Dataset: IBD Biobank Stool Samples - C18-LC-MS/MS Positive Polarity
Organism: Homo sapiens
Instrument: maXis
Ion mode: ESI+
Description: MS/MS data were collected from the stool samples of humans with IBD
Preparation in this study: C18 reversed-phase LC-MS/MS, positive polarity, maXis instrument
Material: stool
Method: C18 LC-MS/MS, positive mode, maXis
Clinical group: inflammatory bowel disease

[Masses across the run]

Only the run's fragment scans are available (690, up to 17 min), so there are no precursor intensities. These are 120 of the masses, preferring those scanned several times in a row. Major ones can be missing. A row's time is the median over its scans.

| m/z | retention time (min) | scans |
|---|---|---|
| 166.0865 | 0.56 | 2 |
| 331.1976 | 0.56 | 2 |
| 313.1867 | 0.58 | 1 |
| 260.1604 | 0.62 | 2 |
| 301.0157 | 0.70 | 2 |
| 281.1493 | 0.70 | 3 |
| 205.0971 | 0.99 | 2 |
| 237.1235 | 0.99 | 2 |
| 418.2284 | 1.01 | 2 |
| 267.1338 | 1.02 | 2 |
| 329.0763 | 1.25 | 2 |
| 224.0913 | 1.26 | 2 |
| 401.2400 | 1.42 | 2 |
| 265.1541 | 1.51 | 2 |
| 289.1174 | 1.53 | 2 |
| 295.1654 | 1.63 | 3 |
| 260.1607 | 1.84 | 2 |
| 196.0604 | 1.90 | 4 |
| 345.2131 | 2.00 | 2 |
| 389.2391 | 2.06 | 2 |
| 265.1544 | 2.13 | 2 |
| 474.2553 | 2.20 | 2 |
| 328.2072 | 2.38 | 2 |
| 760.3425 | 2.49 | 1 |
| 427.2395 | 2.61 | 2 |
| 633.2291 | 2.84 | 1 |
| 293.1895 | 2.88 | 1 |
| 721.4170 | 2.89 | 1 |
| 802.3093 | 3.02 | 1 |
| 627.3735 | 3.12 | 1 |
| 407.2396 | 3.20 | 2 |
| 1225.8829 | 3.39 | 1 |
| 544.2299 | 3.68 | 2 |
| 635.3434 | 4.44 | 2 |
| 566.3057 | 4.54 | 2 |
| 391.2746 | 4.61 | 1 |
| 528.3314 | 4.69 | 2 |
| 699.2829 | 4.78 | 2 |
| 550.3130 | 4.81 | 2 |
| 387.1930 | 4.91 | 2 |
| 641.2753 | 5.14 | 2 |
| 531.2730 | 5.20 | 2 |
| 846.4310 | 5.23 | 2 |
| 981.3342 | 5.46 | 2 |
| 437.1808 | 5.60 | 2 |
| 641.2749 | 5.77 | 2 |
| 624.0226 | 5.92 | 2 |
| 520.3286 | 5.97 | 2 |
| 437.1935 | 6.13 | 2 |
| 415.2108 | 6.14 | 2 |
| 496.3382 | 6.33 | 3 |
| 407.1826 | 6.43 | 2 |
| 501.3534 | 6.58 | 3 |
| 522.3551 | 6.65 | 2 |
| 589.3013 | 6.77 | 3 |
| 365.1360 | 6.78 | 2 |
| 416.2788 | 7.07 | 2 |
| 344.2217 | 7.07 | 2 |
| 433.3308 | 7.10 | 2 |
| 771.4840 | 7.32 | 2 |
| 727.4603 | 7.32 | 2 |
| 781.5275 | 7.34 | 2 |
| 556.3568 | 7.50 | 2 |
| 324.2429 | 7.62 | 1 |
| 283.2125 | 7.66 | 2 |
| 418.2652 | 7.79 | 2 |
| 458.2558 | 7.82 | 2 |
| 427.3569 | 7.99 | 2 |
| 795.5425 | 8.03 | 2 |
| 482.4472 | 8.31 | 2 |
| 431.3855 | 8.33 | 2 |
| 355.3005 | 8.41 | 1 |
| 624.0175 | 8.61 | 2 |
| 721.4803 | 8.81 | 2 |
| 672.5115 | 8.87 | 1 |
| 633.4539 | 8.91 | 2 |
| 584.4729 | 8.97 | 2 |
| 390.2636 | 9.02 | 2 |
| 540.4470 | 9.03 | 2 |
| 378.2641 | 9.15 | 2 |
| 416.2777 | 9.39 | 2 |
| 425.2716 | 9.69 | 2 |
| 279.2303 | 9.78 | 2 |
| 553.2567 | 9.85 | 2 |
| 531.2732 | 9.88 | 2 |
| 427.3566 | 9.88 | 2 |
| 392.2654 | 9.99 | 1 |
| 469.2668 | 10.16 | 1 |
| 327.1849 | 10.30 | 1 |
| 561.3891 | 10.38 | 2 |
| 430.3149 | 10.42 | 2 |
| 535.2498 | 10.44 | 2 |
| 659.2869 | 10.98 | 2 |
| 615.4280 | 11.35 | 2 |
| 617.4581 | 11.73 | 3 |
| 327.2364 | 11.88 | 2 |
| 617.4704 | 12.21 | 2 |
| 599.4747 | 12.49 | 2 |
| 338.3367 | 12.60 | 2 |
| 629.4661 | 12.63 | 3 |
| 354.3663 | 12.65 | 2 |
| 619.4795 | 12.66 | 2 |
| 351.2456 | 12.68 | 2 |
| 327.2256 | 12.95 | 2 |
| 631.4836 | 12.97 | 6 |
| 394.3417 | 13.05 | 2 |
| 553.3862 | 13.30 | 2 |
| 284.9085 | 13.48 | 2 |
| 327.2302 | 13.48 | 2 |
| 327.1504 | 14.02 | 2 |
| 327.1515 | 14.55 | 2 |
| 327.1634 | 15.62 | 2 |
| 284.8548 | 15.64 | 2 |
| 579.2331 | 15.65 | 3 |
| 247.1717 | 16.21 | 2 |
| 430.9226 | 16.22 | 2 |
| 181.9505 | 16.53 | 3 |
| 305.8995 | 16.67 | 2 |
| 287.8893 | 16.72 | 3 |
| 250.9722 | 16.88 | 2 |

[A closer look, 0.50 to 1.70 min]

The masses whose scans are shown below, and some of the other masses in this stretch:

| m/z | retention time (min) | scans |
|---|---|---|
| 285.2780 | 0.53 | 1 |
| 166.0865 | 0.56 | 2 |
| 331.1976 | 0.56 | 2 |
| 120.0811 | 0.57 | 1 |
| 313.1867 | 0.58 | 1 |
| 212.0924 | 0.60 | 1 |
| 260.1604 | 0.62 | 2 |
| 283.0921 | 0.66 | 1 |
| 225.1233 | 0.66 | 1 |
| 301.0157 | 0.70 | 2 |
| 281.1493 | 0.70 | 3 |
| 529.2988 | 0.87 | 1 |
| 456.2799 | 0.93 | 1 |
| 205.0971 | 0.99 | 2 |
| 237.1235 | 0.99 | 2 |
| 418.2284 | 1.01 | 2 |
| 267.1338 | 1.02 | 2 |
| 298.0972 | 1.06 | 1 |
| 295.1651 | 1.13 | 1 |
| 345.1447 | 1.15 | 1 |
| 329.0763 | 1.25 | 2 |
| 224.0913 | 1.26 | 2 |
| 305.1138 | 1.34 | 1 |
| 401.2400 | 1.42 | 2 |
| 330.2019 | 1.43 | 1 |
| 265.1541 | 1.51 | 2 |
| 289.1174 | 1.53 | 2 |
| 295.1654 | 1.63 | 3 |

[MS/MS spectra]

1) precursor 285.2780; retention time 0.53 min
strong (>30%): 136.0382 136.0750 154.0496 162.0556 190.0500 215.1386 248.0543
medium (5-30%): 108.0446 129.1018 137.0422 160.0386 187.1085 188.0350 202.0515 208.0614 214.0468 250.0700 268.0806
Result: No formula scored well. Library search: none.

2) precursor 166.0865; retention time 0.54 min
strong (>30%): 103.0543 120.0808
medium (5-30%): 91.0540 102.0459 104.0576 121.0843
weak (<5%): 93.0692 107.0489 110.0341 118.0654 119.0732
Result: [M+H]+, C9H11NO2, NC(Cc1ccccc1)C(=O)O, Phenylalanine [level 2].
Peaks:
120.0808 C8H10N+ phenylalanine immonium
118.0654 C8H8N+ (CH4O2 lost)
107.0489 C7H7O+ (C2H5NO lost)
103.0543 C8H7+ (CH5NO2 lost)
93.0692 C7H9+ from *Cc1ccccc1
91.0540 C7H7+ benzyl/tropylium

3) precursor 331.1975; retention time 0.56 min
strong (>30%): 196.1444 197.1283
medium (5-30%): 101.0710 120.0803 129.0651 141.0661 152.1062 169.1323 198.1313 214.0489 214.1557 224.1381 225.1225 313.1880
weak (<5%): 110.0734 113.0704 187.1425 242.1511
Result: Ion C14H27N4O5+, likely [M+H]+ of C14H26N4O5; structure open.
Peaks:
313.1880 C14H25N4O4+ (H2O lost)
225.1225 C11H17N2O3+ (C3H10N2O2 lost)
224.1381 C11H18N3O2+ (C3H9NO3 lost)
197.1283 C10H17N2O2+ (C4H10N2O3 lost)
196.1444 C10H18N3O+ (C4H9NO4 lost)
169.1323 C9H17N2O+ (C5H10N2O4 lost)
152.1062 C9H14NO+ (C5H13N3O4 lost)
141.0661 C6H9N2O2+ (C8H18N2O3 lost)
129.0651 C5H9N2O2+
120.0803 C8H10N+
113.0704 C5H9N2O+
101.0710 C4H9N2O+
Chance of each structure for C14H26N4O5 [M+H]+:
Gln-Leu-Ala, CC(C)CC(NC(=O)C(N)CCC(N)=O)C(=O)NC(C)C(=O)O 0.45
Gln-Ile-Ala, CCC(C)C(NC(=O)C(N)CCC(N)=O)C(=O)NC(C)C(=O)O 0.11
not listed 0.44

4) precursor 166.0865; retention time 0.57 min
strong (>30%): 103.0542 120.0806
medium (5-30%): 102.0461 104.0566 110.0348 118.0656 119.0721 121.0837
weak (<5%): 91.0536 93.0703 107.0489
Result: [M+H]+ of C9H11NO2; best candidate, uncertain: Phenylalanine, NC(Cc1ccccc1)C(=O)O.
Peaks:
120.0806 C8H10N+ (CH2O2 lost)
118.0656 C8H8N+ (CH4O2 lost)
103.0542 C8H7+ (CH5NO2 lost)
91.0536 C7H7+ (C2H5NO2 lost)
Chance of each structure for C9H11NO2 [M+H]+:
Phenylalanine, NC(Cc1ccccc1)C(=O)O 0.66
not listed 0.34

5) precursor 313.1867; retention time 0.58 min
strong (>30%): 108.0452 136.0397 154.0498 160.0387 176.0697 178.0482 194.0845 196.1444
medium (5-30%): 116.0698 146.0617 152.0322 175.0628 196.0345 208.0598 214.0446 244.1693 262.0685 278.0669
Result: Ion formula C14H25N4O4+; adduct and structure open. Another ion of the same compound would help confirm this.
Peaks:
196.1444 C10H18N3O+ (C4H7NO3 lost)
194.0845 C13H10N2+•
160.0387 C9H6NO2+
154.0498 C7H8NO3+ (C7H17N3O lost)
152.0322 C5H4N4O2+•
136.0397 C7H6NO2+ (C7H19N3O2 lost)
116.0698 C5H10NO2+ (C9H15N3O2 lost)
108.0452 C6H6NO+

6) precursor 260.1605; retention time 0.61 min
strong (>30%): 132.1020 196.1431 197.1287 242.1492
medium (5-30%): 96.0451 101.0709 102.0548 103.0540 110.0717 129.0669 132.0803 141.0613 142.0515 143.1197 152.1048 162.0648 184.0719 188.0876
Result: Ion C11H22N3O4+, likely [M+H]+ of C11H21N3O4; structure open.
Peaks:
242.1492 C11H20N3O3+ (H2O lost)
197.1287 C10H17N2O2+ (CH5NO2 lost)
196.1431 C10H18N3O+ (CH2O2 + H2O lost)
162.0648 C8H8N3O+
132.1020 C6H14NO2+ (C5H8N2O2 lost)
132.0803 C9H10N+
110.0717 C5H8N3+ (C6H14O4 lost)
103.0540 C8H7+
102.0548 C4H8NO2+ (C7H14N2O2 lost)
101.0709 C4H9N2O+ (C7H13NO3 lost)
96.0451 C5H6NO+ (C6H16N2O3 lost)

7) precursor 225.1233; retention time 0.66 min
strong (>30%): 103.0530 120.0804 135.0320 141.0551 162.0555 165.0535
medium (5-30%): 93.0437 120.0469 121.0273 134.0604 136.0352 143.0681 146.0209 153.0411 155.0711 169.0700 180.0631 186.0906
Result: Tentative composition C11H17N2O3+.
Peaks:
165.0535 C9H9O3+ (C2H8N2 lost)
162.0555 C9H8NO2+
153.0411 C7H7NO3+•
141.0551 C7H9O3+ (C4H8N2 lost)
135.0320 C7H5NO2+•
134.0604 C8H8NO+ (C3H9NO2 lost)
121.0273 C7H5O2+ (C4H12N2O lost)
120.0804 C8H10N+ (C3H7NO3 lost)
103.0530 C8H7+ (C3H10N2O3 lost)
93.0437 C5H5N2+ (C6H12O3 lost)

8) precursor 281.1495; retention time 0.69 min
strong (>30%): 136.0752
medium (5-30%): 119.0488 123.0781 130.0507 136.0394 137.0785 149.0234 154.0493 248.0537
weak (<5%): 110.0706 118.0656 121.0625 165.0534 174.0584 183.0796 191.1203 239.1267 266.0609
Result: Ion C14H21N2O4+, likely [M+H]+ of C14H20N2O4; structure open.
Peaks:
239.1267 C13H19O4+ (CH2N2 lost)
183.0796 C13H11O+
165.0534 C9H9O3+ (C5H12N2O lost)
154.0493 C7H8NO3+ (C7H13NO lost)
149.0234 C8H5O3+ (C6H16N2O lost)
136.0752 C8H10NO+ (C6H11NO3 lost)
136.0394 C7H6NO2+ (C7H15NO2 lost)
119.0488 C8H7O+ (C6H14N2O3 lost)
118.0656 C8H8N+ (C6H13NO4 lost)
Chance of each structure for C14H20N2O4 [M+H]+:
Tyrosyl-Valine, CC(C)C(NC(=O)C(N)Cc1ccc(O)cc1)C(=O)O 0.05
CCCC(NC(=O)C(N)Cc1ccc(O)cc1)C(=O)O (in silico) 0.05
CCCC(N)C(=O)NC(Cc1ccc(O)cc1)C(=O)O 0.04
not listed 0.86

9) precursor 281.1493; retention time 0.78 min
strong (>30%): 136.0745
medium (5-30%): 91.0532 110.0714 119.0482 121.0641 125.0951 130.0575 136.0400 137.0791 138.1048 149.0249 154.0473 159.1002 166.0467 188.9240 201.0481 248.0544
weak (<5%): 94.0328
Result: Ion C14H21N2O4+, likely [M+H]+ of C14H20N2O4; structure open. Likely class: Carboxylic acids and derivatives.
Peaks:
159.1002 C8H15O3+ (C6H6N2O lost)
136.0745 C8H10NO+ (C6H11NO3 lost)
136.0400 C7H6NO2+ (C7H15NO2 lost)
125.0951 C8H13O+ (C6H8N2O3 lost)
121.0641 C8H9O+ (C6H12N2O3 lost)
119.0482 C8H7O+ (C6H14N2O3 lost)
91.0532 C7H7+ (C7H14N2O4 lost)

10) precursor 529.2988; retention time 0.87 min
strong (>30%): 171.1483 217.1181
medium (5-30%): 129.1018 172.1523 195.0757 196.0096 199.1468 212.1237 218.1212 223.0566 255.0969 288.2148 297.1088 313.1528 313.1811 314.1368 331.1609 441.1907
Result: Ion C23H41N6O8+, likely [M+H]+ of C23H40N6O8; structure open. This scan alone may not settle the call.
Peaks:
331.1609 C13H23N4O6+ (C10H18N2O2 lost)
314.1368 C15H22O7+•
313.1528 C15H23NO6+•
297.1088 C13H17N2O6+
288.2148 C15H30NO4+
212.1237 C6H18N3O5+
199.1468 C15H19+
195.0757 C9H11N2O3+
171.1483 C9H19N2O+
129.1018 C6H13N2O+
Chance of each structure for C23H40N6O8 [M+H]+:
CC(C)C(N)C(=O)NC(C(=O)NC(CC(N)=O)C(=O)N1CCCC1C(=O)NC(C(=O)O)C(C)O)C(C)C (in silico) 0.11
not listed 0.89

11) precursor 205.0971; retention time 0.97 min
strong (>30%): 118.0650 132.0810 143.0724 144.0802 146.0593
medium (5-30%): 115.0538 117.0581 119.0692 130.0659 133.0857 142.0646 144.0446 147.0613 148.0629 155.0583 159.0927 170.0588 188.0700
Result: Tryptophan, C11H12N2O2, [M+H]+, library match (level 2). SMILES NC(Cc1c[nH]c2ccccc12)C(=O)O Stereochemistry is not determined.
Peaks:
188.0700 C11H10NO2+ (NH3 lost)
170.0588 C11H8NO+ (H2O + NH3 lost)
146.0593 C9H8NO+ (C2H5NO lost)
144.0802 C10H10N+ (CH3NO2 lost)
143.0724 C10H9N+•
142.0646 C10H8N+ (CH5NO2 lost)
132.0810 C9H10N+ from *Cc1c[nH]c2ccccc12
130.0659 C9H8N+ indolylmethyl (quinolinium)
118.0650 C8H8N+ from *c1c[nH]c2ccccc12
117.0581 C8H7N+•
115.0538 C9H7+ (C2H6N2O2 lost)

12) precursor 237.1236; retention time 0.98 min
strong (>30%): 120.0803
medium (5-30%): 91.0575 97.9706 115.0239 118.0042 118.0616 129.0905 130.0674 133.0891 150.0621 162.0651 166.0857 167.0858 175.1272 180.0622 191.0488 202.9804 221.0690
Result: Ion C12H17N2O3+, likely [M+H]+ of C12H16N2O3; structure open.
Peaks:
166.0857 C9H12NO2+ (C3H5NO lost)
129.0905 C7H13O2+ (C5H4N2O lost)
120.0803 C8H10N+ (C4H7NO3 lost)
Chance of each structure for C12H16N2O3 [M+H]+:
beta-Ala-Phe, NCCC(=O)NC(Cc1ccccc1)C(=O)O 0.16
not listed 0.84

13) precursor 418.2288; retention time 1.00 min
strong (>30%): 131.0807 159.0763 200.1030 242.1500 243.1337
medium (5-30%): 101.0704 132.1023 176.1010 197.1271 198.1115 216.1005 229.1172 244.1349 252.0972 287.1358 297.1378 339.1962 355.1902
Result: Low-mass fragments fit 132.1023 C6H14NO2+, 131.0807 C5H11N2O2+, 101.0704 C4H9N2O+. No formula scored well. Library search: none.

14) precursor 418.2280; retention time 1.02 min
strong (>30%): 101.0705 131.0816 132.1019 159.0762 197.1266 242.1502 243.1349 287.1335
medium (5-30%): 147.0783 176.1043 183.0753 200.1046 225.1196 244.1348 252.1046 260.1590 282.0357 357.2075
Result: Low-mass fragments fit 101.0705 C4H9N2O+. No formula scored well. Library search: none.

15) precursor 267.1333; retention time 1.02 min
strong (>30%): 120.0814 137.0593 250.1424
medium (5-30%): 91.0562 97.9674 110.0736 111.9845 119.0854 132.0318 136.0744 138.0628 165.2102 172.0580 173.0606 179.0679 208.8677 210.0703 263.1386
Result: Tentative composition C13H19N2O4+. This scan alone may not settle the call. Some main peaks are unassigned, so the spectrum may be mixed.

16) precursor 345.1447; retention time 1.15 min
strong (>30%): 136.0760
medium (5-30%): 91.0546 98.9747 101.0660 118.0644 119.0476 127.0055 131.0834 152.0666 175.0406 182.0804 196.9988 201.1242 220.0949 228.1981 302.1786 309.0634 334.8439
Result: Tentatively Tyr-Tyr, NC(Cc1ccc(O)cc1)C(=O)NC(Cc1ccc(O)cc1)C(=O)O or a related isomer (C18H20N2O5, [M+H]+). This scan alone may not settle the call.
Peaks:
220.0949 C12H14NO3+ (C6H7NO2 lost)
182.0804 C9H12NO3+ (C9H9NO2 lost)
136.0760 C8H10NO+
119.0476 C8H7O+
118.0644 C8H8N+
91.0546 C7H7+
Chance of each structure for C18H20N2O5 [M+H]+:
Tyr-Tyr, NC(Cc1ccc(O)cc1)C(=O)NC(Cc1ccc(O)cc1)C(=O)O 0.17
not listed 0.83

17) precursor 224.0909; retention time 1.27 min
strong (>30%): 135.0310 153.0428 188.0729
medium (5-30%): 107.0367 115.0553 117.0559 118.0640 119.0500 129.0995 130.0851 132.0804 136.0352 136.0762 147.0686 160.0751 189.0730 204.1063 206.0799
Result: Ion C11H14NO4+, likely [M+H]+ of C11H13NO4; structure open.
Peaks:
206.0799 C11H12NO3+ (H2O lost)
160.0751 C10H10NO+ (CH2O2 + H2O lost)
136.0762 C8H10NO+ (C3H4O3 lost)
135.0310 C7H5NO2+•
132.0804 C9H10N+ (C2H4O4 lost)
119.0500 C8H7O+ (C3H7NO3 lost)
118.0640 C8H8N+ (C3H6O4 lost)
117.0559 C8H7N+•
107.0367 C6H5NO+•
Chance of each structure for C11H13NO4 [M+H]+:
4-hydroxy-3-[[(2S)-oxetan-2-yl]methylamino]benzoic acid, O=C(O)c1ccc(O)c(NCC2CCO2)c1 0.15
CCC1(O)CC(=O)OCc2c1cc[nH]c2=O 0.04
not listed 0.81

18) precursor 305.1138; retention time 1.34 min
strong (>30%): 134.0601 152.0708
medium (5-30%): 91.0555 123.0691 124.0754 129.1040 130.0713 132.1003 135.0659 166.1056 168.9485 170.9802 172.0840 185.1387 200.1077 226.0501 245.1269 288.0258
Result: Low-mass fragments fit 152.0708 C8H10NO2+. Formula candidates: C15H17N2O5+ 0.11. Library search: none.

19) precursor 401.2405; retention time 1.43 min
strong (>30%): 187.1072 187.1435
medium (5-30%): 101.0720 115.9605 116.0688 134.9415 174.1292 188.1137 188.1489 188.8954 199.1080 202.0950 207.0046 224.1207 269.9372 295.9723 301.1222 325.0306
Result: Tentative composition C18H33N4O6+. This scan alone may not settle the call.
Peaks:
199.1080 C9H15N2O3+
187.1435 C9H19N2O2+
187.1072 C8H15N2O3+

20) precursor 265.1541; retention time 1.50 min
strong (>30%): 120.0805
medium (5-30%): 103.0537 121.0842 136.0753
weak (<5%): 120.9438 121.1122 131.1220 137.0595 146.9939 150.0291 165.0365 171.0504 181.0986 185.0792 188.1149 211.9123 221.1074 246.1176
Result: Ion C14H21N2O3+, likely [M+H]+ of C14H20N2O3; structure open. Likely class: Carboxylic acids and derivatives.
Peaks:
136.0753 C8H10NO+ (C6H11NO2 lost)
120.0805 C8H10N+ (C6H11NO3 lost)
103.0537 C8H7+ (C6H14N2O3 lost)

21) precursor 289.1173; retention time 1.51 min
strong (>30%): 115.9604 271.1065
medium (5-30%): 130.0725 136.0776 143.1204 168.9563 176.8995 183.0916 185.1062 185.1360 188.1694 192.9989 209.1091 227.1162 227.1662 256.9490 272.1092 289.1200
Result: Ion C15H17N2O4+, likely [M+H]+ of C15H16N2O4; structure open. Some main peaks are unassigned, so the spectrum may be mixed.

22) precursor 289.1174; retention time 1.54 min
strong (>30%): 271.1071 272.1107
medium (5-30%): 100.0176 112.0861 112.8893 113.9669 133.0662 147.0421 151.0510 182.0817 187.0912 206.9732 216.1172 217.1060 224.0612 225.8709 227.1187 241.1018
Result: Ion C15H17N2O4+, likely [M+H]+ of C15H16N2O4; structure open.

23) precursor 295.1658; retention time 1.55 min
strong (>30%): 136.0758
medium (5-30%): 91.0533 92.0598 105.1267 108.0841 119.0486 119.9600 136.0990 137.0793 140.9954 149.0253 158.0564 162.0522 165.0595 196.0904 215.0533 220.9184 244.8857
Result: Ion C15H23N2O4+, likely [M+H]+ of C15H22N2O4; structure open.
Peaks:
136.0758 C8H10NO+ (C7H13NO3 lost)
119.0486 C8H7O+ (C7H16N2O3 lost)
91.0533 C7H7+
Chance of each structure for C15H22N2O4 [M+H]+:
CCCC(C)NC(=O)NC(Cc1ccc(O)cc1)C(=O)O 0.15
3-(4-hydroxyphenyl)-2-(pentylcarbamoylamino)propanoic acid, CCCCCNC(=O)NC(Cc1ccc(O)cc1)C(=O)O 0.05
CCCCC(NC(=O)C(N)Cc1ccc(O)cc1)C(=O)O 0.04
CC(C)CCNC(=O)NC(Cc1ccc(O)cc1)C(=O)O 0.04
not listed 0.72

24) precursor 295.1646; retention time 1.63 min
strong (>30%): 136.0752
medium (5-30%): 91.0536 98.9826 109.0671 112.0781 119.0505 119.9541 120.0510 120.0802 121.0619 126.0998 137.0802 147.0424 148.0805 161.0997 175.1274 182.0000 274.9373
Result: Ion C15H23N2O4+, likely [M+H]+ of C15H22N2O4; structure open.
Peaks:
147.0424 C9H7O2+ (C6H16N2O2 lost)
136.0752 C8H10NO+ (C7H13NO3 lost)
120.0802 C8H10N+ (C7H13NO4 lost)
91.0536 C7H7+

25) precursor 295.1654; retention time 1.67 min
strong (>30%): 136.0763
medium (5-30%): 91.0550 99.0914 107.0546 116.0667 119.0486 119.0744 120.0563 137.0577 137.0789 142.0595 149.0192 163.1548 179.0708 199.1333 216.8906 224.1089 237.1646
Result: Ion C15H23N2O4+, likely [M+H]+ of C15H22N2O4; structure open. Likely class: Carboxylic acids and derivatives.
Peaks:
199.1333 C11H19O3+ (C4H4N2O lost)
179.0708 C10H11O3+ (C5H12N2O lost)
136.0763 C8H10NO+ (C7H13NO3 lost)
119.0486 C8H7O+ (C7H16N2O3 lost)
99.0914 C5H11N2+ (C10H12O4 lost)
91.0550 C7H7+

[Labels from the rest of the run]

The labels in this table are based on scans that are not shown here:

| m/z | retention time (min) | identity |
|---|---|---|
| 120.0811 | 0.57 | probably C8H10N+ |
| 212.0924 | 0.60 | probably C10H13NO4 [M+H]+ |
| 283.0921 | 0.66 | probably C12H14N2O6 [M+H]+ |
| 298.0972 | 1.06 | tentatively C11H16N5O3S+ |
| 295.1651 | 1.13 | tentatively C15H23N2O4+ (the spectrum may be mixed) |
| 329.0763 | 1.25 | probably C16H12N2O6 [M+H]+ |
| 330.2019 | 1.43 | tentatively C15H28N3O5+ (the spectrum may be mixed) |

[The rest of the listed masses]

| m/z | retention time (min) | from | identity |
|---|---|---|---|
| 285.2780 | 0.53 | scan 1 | unknown |
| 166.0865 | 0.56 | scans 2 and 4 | putatively Phenylalanine, C9H11NO2 [M+H]+ |
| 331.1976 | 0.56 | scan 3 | probably C14H26N4O5 [M+H]+ |
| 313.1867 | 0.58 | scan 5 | probably C14H25N4O4+ |
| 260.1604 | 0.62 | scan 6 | probably C11H21N3O4 [M+H]+ |
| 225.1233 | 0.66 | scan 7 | tentatively C11H17N2O3+ |
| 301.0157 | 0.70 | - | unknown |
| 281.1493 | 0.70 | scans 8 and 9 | probably C14H20N2O4 [M+H]+ |
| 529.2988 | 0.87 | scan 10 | probably C23H40N6O8 [M+H]+ |
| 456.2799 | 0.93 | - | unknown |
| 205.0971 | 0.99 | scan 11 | putatively Tryptophan, C11H12N2O2 [M+H]+ |
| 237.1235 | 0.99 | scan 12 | probably C12H16N2O3 [M+H]+ |
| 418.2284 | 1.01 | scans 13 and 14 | unknown |
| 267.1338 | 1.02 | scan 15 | tentatively C13H19N2O4+ (the spectrum may be mixed) |
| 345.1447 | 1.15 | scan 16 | tentatively Tyr-Tyr or an isomer, C18H20N2O5 [M+H]+ |
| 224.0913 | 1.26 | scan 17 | probably C11H13NO4 [M+H]+ |
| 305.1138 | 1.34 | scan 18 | unknown |
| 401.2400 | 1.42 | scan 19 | tentatively C18H33N4O6+ |
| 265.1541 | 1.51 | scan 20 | probably C14H20N2O3 [M+H]+ |
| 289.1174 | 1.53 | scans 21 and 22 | probably C15H16N2O4 [M+H]+ (the spectrum may be mixed) |
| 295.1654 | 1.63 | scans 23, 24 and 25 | probably C15H22N2O4 [M+H]+ |